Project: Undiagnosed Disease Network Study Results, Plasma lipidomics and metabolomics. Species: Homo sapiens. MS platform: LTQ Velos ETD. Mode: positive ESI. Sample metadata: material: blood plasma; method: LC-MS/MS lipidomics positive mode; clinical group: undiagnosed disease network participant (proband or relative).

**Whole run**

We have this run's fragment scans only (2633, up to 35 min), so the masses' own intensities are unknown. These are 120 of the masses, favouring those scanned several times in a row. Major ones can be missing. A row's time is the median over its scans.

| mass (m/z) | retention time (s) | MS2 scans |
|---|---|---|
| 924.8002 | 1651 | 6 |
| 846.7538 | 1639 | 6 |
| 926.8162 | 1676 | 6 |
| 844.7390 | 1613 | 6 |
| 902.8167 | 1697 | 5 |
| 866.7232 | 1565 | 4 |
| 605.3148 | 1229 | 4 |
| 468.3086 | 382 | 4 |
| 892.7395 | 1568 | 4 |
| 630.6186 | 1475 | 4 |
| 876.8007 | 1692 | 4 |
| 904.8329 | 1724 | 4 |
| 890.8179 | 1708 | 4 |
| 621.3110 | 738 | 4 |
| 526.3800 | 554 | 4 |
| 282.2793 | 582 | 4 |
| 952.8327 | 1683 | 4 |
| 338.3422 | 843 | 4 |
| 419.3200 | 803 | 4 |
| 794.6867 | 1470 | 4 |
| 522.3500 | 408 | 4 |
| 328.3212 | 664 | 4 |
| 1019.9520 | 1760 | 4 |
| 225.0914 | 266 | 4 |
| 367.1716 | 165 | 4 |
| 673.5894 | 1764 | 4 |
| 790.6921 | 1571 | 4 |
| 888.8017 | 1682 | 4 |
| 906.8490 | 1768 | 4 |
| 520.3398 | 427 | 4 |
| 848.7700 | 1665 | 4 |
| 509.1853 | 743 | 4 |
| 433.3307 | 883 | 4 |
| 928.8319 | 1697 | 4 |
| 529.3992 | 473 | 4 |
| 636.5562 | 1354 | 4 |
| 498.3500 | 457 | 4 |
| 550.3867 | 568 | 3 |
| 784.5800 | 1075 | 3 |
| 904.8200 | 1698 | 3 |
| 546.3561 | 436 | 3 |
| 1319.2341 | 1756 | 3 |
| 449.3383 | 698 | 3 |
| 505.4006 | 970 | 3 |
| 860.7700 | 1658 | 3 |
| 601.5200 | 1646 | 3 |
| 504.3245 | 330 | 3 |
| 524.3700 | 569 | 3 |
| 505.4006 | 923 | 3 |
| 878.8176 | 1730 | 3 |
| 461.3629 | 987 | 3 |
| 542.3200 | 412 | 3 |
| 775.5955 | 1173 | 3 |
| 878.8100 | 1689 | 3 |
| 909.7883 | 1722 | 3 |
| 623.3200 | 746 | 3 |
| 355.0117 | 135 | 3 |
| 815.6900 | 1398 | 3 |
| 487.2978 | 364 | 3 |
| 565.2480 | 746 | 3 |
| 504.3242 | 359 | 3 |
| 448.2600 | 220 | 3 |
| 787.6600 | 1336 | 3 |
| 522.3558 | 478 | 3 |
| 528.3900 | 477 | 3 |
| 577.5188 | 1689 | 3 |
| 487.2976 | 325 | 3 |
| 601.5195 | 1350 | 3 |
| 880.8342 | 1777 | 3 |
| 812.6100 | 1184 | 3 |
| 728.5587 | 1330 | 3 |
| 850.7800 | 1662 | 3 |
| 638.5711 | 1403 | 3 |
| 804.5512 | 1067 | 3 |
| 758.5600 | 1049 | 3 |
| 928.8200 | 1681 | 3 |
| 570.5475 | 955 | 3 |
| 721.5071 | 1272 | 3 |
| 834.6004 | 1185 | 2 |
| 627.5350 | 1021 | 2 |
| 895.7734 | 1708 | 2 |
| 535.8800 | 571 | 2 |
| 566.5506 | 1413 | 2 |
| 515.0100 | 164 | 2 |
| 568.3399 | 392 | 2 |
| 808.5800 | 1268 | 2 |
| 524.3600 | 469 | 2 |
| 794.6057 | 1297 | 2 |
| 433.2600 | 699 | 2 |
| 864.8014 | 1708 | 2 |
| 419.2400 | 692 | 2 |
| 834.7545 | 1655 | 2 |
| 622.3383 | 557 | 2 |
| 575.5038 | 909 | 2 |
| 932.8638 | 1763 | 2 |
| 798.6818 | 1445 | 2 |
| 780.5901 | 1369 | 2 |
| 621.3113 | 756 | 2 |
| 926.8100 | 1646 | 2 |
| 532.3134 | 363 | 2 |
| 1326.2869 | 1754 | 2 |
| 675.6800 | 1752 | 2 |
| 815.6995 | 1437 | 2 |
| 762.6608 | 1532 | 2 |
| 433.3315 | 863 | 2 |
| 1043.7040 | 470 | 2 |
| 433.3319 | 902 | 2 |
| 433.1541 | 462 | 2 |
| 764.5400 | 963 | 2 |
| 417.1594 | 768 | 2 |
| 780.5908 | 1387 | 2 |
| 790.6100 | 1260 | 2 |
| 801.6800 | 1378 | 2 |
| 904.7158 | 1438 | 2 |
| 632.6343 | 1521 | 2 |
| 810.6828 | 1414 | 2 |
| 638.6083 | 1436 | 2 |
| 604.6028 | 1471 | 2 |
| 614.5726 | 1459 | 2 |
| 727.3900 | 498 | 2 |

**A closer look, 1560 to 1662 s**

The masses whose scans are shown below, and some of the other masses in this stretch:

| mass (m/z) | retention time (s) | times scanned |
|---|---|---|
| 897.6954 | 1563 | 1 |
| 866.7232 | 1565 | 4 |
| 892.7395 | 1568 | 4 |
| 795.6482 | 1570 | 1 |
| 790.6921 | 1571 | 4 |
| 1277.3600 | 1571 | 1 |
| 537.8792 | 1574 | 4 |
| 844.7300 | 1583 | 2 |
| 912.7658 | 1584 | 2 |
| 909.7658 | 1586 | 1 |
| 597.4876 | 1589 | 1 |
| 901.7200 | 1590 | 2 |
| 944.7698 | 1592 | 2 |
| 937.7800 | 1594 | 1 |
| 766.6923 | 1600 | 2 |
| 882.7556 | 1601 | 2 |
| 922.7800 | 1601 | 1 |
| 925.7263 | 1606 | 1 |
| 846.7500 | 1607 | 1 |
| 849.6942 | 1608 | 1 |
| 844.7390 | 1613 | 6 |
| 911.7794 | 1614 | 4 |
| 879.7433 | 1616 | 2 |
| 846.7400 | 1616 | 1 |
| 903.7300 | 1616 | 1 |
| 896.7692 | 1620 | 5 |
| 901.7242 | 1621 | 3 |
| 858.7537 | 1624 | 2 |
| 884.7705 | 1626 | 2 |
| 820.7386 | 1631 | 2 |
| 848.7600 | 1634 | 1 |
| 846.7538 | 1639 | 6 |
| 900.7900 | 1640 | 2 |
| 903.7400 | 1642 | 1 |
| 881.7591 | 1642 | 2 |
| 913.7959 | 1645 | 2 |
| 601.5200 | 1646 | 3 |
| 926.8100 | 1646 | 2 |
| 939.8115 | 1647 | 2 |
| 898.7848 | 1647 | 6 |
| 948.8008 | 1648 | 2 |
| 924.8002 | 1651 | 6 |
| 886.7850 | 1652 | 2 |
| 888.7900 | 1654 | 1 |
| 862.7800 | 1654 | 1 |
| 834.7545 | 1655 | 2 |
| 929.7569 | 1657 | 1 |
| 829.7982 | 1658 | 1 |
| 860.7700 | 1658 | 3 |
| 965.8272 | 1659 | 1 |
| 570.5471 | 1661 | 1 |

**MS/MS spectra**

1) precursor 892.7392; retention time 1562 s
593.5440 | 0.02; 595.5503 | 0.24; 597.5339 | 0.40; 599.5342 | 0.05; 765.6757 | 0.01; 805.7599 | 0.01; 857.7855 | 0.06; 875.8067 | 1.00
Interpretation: Tentative composition C57H98NO6+. Some main peaks are unassigned, so the spectrum may be mixed.

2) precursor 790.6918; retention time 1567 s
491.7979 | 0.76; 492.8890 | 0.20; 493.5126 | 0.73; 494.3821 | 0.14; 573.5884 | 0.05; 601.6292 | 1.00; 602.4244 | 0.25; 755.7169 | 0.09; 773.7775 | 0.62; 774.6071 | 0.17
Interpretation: Tentative composition C49H92NO6+.

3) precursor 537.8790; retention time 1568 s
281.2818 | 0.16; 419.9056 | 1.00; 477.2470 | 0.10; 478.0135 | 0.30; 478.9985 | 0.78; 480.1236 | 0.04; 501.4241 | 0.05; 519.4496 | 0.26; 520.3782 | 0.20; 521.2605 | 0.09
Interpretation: Likely inorganic or metal-containing ion. This scan alone may not settle the call. Confidence 0.78.

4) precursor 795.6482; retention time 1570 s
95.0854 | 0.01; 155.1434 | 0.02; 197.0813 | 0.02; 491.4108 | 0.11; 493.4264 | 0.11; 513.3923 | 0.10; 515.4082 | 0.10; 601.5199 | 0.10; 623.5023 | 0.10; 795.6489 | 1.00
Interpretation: Likely formula C49H88O6 ([M+Na]+, ion C49H88NaO6+). Confidence 0.89. Class: Glycerolipids.
Assigned peaks: 95.0854: C7H11+; 155.1434: C10H19O+; 197.0813: C10H13O4+; 491.4108: C31H55O4+; 493.4264: C31H57O4+; 601.5199: C39H69O4+; 623.5023: C39H68NaO4+; 795.6489: C49H88NaO6+ (precursor)

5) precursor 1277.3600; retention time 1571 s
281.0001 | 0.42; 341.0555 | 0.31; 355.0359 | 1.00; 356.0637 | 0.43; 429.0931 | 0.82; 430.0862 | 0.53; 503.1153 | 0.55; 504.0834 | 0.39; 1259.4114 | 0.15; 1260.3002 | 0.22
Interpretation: Likely siloxane background ion. This scan alone may not settle the call. Confidence 0.93.

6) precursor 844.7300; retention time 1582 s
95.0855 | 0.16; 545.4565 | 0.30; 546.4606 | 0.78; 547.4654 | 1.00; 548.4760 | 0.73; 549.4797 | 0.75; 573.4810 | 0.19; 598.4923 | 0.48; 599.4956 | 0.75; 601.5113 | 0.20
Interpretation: Composition C53H96NO6+; not identified further. What was isolated is the M+2 isotope of that ion.

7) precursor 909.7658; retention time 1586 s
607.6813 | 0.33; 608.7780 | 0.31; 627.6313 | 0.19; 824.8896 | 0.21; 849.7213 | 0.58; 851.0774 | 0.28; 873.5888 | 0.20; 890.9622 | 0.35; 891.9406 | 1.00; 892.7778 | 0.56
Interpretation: Tentative composition C57H101N2O6+. Another ion of the same compound would help confirm this.

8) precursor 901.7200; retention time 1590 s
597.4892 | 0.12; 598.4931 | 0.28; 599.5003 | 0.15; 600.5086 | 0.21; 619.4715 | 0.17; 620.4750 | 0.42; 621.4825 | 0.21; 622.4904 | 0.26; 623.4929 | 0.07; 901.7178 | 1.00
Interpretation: No confident match or formula.

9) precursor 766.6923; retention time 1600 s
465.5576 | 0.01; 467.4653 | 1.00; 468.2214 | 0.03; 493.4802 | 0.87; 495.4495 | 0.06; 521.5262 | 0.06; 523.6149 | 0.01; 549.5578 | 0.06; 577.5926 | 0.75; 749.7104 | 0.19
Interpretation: Composition C47H92NO6+; not identified further. This scan alone may not settle the call.

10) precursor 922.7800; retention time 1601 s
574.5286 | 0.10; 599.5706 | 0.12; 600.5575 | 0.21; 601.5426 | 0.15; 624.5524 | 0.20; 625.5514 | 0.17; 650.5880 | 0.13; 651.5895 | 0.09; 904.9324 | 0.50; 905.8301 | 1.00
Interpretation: Tentative composition C59H102NO6+. What was isolated is the M+2 isotope of that ion.

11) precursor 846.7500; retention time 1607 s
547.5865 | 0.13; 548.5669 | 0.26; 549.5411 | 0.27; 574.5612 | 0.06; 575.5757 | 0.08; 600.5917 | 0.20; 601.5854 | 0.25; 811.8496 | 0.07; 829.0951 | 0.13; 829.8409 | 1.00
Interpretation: Tentative composition C53H100NO6+. This scan alone may not settle the call. Some main peaks are unassigned, so the spectrum may be mixed.

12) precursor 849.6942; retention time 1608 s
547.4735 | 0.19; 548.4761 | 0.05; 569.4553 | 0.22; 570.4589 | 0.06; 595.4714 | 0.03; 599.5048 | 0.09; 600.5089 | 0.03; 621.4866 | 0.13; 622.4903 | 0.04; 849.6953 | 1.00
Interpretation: Tentative composition C53H94NaO6+.
Assigned peaks: 547.4735: C35H63O4+; 599.5048: C39H67O4+; 621.4866: C39H66NaO4+; 849.6953: C53H94NaO6+ (precursor)

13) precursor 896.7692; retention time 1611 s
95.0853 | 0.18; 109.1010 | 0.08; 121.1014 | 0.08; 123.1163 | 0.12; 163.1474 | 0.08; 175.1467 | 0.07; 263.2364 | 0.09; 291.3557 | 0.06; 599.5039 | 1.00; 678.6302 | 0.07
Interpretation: triacylglycerol; TG 54:6; C57H98O6; [M+NH4]+.
Assigned peaks: 95.0853: C7H11+; 109.1010: C8H13+; 121.1014: C9H13+; 123.1163: C9H15+; 163.1474: C12H19+; 263.2364: C18H31O+; 599.5039: C39H67O4+

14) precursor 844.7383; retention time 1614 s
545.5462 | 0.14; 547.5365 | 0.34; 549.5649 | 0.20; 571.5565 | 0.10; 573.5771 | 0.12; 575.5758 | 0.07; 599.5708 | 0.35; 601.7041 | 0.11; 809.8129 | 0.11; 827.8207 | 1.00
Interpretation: Composition C53H98NO6+; not identified further. This scan alone may not settle the call.

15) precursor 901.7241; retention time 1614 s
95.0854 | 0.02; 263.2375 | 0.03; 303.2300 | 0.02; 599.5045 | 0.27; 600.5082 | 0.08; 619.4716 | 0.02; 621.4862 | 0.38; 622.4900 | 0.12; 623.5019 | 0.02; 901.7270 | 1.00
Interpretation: Appears at about the same time as scan 13, and together they fit one molecule, C57H98O6, as [M+NH4]+ there and [M+Na]+ here. That would make the ion C57H98NaO6+.
Assigned peaks: 95.0854: C7H11+; 263.2375: C18H31O+; 303.2300: C18H32NaO2+; 599.5045: C39H67O4+; 901.7270: C57H98NaO6+ (precursor)

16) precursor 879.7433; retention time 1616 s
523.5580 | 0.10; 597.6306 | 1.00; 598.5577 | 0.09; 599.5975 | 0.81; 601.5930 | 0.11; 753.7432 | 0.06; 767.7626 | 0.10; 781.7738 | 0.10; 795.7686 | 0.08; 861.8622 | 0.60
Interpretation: Tentative composition C57H99O6+.

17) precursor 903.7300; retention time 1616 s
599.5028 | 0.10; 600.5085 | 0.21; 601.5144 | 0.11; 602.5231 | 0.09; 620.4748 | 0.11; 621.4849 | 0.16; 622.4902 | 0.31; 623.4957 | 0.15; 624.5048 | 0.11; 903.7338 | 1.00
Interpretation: No confident match or formula.

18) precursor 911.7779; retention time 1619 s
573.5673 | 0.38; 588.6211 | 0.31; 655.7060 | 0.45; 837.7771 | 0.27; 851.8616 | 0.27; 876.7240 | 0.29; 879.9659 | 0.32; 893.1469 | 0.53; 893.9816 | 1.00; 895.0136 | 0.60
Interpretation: Precursor loses C2H2O3 to 837.7771.

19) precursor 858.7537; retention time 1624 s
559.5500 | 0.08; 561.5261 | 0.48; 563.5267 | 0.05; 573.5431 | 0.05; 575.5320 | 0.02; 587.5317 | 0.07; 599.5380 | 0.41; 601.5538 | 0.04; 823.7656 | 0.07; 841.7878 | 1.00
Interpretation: Tentative composition C54H100NO6+. Some main peaks are unassigned, so the spectrum may be mixed.

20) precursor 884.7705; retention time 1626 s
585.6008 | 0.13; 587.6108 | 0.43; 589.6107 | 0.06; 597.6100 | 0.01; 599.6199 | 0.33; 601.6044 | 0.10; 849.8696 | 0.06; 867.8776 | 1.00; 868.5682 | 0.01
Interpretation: Tentative composition C56H102NO6+. Some main peaks are unassigned, so the spectrum may be mixed.

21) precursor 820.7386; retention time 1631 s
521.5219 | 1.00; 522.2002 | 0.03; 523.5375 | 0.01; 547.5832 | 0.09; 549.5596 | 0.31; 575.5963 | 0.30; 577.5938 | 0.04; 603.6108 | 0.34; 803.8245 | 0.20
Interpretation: Tentative composition C51H98NO6+. Some main peaks are unassigned, so the spectrum may be mixed.

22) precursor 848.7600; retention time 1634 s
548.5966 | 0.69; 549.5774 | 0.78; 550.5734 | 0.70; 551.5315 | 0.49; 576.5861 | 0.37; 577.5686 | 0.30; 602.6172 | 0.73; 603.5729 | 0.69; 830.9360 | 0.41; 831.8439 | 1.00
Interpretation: Tentative composition C53H100NO6+. What was isolated is the M+2 isotope of that ion.

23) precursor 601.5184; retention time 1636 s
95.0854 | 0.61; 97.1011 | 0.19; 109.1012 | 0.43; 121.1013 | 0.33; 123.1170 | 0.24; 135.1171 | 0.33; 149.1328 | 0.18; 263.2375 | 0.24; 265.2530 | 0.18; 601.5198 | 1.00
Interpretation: Tentative composition C39H69O4+. Confidence 0.85.
Assigned peaks: 95.0854: C7H11+; 97.1011: C7H13+; 109.1012: C8H13+; 121.1013: C9H13+; 123.1170: C9H15+; 135.1171: C10H15+; 149.1328: C11H17+; 263.2375: C18H31O+; 265.2530: C18H33O+; 601.5198: C39H69O4+ (precursor)

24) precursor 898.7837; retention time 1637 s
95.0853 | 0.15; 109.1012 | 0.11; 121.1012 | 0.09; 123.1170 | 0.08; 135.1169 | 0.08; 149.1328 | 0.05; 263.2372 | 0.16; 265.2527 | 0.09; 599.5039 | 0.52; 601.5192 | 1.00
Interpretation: [M+NH4]+ of TG 54:5, C57H100O6 (rule-based lipid annotation).
Assigned peaks: 95.0853: C7H11+; 109.1012: C8H13+; 121.1012: C9H13+; 123.1170: C9H15+; 135.1169: C10H15+; 149.1328: C11H17+; 263.2372: C18H31O+; 265.2527: C18H33O+; 599.5039: C39H67O4+; 601.5192: C39H69O4+

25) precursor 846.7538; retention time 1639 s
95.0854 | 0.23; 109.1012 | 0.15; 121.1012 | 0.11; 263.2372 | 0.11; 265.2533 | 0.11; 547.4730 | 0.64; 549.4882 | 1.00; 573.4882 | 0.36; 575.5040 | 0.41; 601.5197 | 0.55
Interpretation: triacylglycerol; TG 50:3; C53H96O6; [M+NH4]+.
Assigned peaks: 95.0854: C7H11+; 109.1012: C8H13+; 121.1012: C9H13+; 263.2372: C18H31O+; 265.2533: C18H33O+; 547.4730: C35H63O4+; 549.4882: C35H65O4+; 573.4882: C37H65O4+; 575.5040: C37H67O4+; 601.5197: C39H69O4+

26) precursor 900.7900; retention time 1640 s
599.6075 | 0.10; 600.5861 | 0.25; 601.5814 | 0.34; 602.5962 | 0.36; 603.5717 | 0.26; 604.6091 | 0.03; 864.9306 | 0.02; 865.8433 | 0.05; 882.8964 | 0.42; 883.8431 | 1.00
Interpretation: Tentative composition C57H104NO6+. What was isolated is the M+2 isotope of that ion.

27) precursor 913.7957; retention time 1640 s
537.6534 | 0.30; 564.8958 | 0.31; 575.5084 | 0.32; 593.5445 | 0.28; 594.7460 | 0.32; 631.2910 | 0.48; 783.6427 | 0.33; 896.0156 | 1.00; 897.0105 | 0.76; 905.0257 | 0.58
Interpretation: Tentative composition C57H105N2O6+. Another ion of the same compound would help confirm this.

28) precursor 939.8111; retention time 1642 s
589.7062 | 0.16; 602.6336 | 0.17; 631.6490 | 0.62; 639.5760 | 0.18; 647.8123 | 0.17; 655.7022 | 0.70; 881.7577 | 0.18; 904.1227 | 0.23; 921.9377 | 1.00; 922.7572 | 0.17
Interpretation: Tentative composition C59H107N2O6+. Another ion of the same compound would help confirm this.

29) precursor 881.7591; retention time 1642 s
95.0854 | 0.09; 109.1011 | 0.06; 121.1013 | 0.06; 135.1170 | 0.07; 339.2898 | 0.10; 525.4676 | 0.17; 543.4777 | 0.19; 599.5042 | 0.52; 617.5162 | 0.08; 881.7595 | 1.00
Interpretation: Likely formula C57H100O6 ([M+H]+, ion C57H101O6+). Confidence 0.93. Class: Glycerolipids.
Assigned peaks: 95.0854: C7H11+; 109.1011: C8H13+; 121.1013: C9H13+; 135.1170: C10H15+; 339.2898: C21H39O3+; 525.4676: C36H61O2+; 543.4777: C36H63O3+; 599.5042: C39H67O4+; 617.5162: C39H69O5+; 881.7595: C57H101O6+ (precursor)

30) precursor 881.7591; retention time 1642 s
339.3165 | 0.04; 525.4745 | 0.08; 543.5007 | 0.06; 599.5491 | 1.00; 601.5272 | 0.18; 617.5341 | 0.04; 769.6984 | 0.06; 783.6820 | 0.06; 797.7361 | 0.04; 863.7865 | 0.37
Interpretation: Tentative composition C57H101O6+. Some main peaks are unassigned, so the spectrum may be mixed.

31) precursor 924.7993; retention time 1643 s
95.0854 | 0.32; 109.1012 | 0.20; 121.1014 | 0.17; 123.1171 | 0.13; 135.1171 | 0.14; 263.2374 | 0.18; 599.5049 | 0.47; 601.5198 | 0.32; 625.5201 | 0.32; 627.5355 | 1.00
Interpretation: Level 3: TG 56:6 | C59H102O6 | [M+NH4]+.
Assigned peaks: 95.0854: C7H11+; 109.1012: C8H13+; 121.1014: C9H13+; 123.1171: C9H15+; 135.1171: C10H15+; 263.2374: C18H31O+; 599.5049: C39H67O4+; 601.5198: C39H69O4+; 625.5201: C41H69O4+; 627.5355: C41H71O4+

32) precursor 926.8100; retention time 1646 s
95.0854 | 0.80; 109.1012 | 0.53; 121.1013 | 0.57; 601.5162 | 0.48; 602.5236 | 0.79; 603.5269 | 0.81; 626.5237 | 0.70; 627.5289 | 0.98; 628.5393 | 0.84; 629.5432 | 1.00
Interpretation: Tentative composition C59H106NO6+. What was isolated is the M+2 isotope of that ion.

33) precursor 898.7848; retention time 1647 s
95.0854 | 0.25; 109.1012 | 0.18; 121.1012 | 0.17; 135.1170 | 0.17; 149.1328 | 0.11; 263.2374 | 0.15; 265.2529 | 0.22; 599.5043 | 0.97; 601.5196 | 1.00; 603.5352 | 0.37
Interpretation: Level 3: TG 54:5 | C57H100O6 | [M+NH4]+.
Assigned peaks: 95.0854: C7H11+; 109.1012: C8H13+; 121.1012: C9H13+; 135.1170: C10H15+; 149.1328: C11H17+; 263.2374: C18H31O+; 265.2529: C18H33O+; 599.5043: C39H67O4+; 601.5196: C39H69O4+; 603.5352: C39H71O4+

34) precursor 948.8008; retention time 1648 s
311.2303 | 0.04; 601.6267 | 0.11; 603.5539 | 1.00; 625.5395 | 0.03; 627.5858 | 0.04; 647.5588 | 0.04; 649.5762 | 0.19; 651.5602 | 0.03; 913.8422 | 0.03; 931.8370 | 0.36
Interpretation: Likely formula C61H102O6 ([M+NH4]+, ion C61H106NO6+). Confidence 0.97. Class: Glycerolipids.
Assigned peaks: 601.6267: C42H81O+; 603.5539: C36H75O6+; 649.5762: C41H77O5+

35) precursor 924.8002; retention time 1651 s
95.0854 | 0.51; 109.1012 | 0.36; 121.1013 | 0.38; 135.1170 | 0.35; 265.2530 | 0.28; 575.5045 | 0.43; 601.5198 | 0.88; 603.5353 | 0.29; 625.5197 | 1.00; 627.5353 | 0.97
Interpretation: Lipid: TG 56:6 (C59H102O6, [M+NH4]+).
Assigned peaks: 95.0854: C7H11+; 109.1012: C8H13+; 121.1013: C9H13+; 135.1170: C10H15+; 265.2530: C18H33O+; 575.5045: C37H67O4+; 601.5198: C39H69O4+; 603.5353: C39H71O4+; 625.5197: C41H69O4+; 627.5353: C41H71O4+

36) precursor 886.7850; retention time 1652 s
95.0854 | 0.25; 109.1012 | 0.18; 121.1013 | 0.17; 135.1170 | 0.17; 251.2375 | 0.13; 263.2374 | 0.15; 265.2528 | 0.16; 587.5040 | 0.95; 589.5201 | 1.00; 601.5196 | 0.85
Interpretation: [M+NH4]+ of TG 53:4, C56H100O6 (rule-based lipid annotation).
Assigned peaks: 95.0854: C7H11+; 109.1012: C8H13+; 121.1013: C9H13+; 135.1170: C10H15+; 251.2375: C17H31O+; 263.2374: C18H31O+; 265.2528: C18H33O+; 587.5040: C38H67O4+; 589.5201: C38H69O4+; 601.5196: C39H69O4+

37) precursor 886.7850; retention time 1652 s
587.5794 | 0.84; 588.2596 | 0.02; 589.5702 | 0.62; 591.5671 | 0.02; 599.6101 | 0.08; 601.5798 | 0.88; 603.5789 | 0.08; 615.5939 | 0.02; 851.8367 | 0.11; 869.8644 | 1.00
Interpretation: Composition C56H104NO6+; not identified further. This scan alone may not settle the call. Some main peaks are unassigned, so the spectrum may be mixed.

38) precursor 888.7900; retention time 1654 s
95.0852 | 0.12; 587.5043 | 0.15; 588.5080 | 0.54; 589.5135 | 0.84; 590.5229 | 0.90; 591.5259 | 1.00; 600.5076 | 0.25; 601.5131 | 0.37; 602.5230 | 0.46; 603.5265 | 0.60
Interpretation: Tentative composition C56H104NO6+. What was isolated is the M+2 isotope of that ion.

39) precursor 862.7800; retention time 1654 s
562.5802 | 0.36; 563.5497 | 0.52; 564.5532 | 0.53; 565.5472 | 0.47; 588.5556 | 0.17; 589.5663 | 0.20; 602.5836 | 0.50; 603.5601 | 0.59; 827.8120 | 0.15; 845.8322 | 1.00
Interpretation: Tentative composition C54H102NO6+. What was isolated is the M+2 isotope of that ion.

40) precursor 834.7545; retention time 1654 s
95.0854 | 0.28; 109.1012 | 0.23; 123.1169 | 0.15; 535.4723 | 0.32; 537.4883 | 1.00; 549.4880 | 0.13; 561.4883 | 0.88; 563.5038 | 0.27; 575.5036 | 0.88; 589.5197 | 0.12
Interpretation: Level 3: TG 49:2 | C52H96O6 | [M+NH4]+.
Assigned peaks: 95.0854: C7H11+; 109.1012: C8H13+; 123.1169: C9H15+; 535.4723: C34H63O4+; 537.4883: C34H65O4+; 549.4880: C35H65O4+; 561.4883: C36H65O4+; 563.5038: C36H67O4+; 575.5036: C37H67O4+; 589.5197: C38H69O4+

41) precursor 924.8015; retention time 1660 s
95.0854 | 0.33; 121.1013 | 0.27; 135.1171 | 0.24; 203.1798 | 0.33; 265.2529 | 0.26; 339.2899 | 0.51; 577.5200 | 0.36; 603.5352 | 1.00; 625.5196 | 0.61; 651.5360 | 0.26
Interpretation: [M+NH4]+ of TG 56:6, C59H102O6 (rule-based lipid annotation).
Assigned peaks: 95.0854: C7H11+; 121.1013: C9H13+; 135.1171: C10H15+; 203.1798: C15H23+; 265.2529: C18H33O+; 339.2899: C21H39O3+; 577.5200: C37H69O4+; 603.5352: C39H71O4+; 625.5196: C41H69O4+; 651.5360: C43H71O4+

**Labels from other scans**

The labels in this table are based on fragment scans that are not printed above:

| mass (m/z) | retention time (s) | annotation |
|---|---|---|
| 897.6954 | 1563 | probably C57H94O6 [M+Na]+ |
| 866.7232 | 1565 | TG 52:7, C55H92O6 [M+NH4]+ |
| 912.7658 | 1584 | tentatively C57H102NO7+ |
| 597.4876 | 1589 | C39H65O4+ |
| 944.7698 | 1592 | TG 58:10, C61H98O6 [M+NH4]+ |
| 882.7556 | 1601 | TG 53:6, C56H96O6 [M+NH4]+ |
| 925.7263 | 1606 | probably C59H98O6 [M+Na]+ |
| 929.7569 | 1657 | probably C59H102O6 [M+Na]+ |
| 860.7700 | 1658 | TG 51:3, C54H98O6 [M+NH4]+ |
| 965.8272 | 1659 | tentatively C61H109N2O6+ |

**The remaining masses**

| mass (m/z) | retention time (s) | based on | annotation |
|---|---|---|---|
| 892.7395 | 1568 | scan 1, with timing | probably [M+NH4]+ of the molecule that gives 897.6954 (C57H94O6) |
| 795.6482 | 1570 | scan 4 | probably C49H88O6 [M+Na]+ |
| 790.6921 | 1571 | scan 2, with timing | probably [M+NH4]+ of the molecule that gives 795.6482 (C49H88O6) |
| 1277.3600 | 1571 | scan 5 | probably a siloxane background ion |
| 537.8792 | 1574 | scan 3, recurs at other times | probably an inorganic or metal-containing ion (perhaps background, or a peak's tail) |
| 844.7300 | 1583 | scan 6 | perhaps an isotope peak of C53H96NO6+ |
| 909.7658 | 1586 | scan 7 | tentatively C57H101N2O6+ |
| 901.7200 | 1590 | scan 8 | unknown |
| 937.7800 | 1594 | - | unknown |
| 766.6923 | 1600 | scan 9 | probably C47H92NO6+ |
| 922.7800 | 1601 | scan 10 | perhaps an isotope peak of C59H102NO6+ |
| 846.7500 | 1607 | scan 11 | tentatively C53H100NO6+ (the spectrum may be mixed) |
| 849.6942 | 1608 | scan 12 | tentatively C53H94NaO6+ |
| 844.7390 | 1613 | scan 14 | probably C53H98NO6+ |
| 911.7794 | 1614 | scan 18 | unknown |
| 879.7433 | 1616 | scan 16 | tentatively C57H99O6+ |
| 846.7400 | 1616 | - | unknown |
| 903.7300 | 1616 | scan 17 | unknown |
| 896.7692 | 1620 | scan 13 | TG 54:6, C57H98O6 [M+NH4]+ |
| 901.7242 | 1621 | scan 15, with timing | probably [M+Na]+ of the molecule that gives 896.7692 (TG 54:6) |
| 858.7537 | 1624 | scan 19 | tentatively C54H100NO6+ (the spectrum may be mixed) |
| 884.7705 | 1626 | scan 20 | tentatively C56H102NO6+ (the spectrum may be mixed) |
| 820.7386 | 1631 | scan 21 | tentatively C51H98NO6+ (the spectrum may be mixed) |
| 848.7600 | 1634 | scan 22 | perhaps an isotope peak of C53H100NO6+ |
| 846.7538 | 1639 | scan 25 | TG 50:3, C53H96O6 [M+NH4]+ |
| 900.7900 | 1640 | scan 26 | perhaps an isotope peak of C57H104NO6+ |
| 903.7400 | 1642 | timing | probably [M+Na]+ of the molecule that gives 881.7591 (C57H100O6) |
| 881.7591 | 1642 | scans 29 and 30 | probably C57H100O6 [M+H]+ |
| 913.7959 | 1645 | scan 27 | tentatively C57H105N2O6+ |
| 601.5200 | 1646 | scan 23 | tentatively C39H69O4+ |
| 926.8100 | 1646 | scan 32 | perhaps an isotope peak of C59H106NO6+ |
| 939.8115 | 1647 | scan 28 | tentatively C59H107N2O6+ |
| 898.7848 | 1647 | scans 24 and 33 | TG 54:5, C57H100O6 [M+NH4]+ |
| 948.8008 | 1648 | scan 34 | probably C61H102O6 [M+NH4]+ |
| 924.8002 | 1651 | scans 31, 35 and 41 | TG 56:6, C59H102O6 [M+NH4]+ |
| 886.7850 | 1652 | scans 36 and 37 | TG 53:4, C56H100O6 [M+NH4]+ |
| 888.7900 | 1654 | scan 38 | perhaps an isotope peak of C56H104NO6+ |
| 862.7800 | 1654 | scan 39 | perhaps an isotope peak of C54H102NO6+ |
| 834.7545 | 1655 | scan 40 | TG 49:2, C52H96O6 [M+NH4]+ |
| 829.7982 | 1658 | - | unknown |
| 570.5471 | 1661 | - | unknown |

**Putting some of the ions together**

- At 1563 s, 2 masses probably come from one molecule, C57H94O6: 897.6954 [M+Na]+ and 892.7395 [M+NH4]+.
- At 1570 s, 2 masses probably come from one molecule, C49H88O6: 795.6482 [M+Na]+ and 790.6921 [M+NH4]+.
- At 1620 s, 2 masses probably come from one molecule, TG 54:6 (C57H98O6): 896.7692 [M+NH4]+ and 901.7242 [M+Na]+.
- At 1642 s, 2 masses probably come from one molecule, C57H100O6: 881.7591 [M+H]+ and 903.7400 [M+Na]+.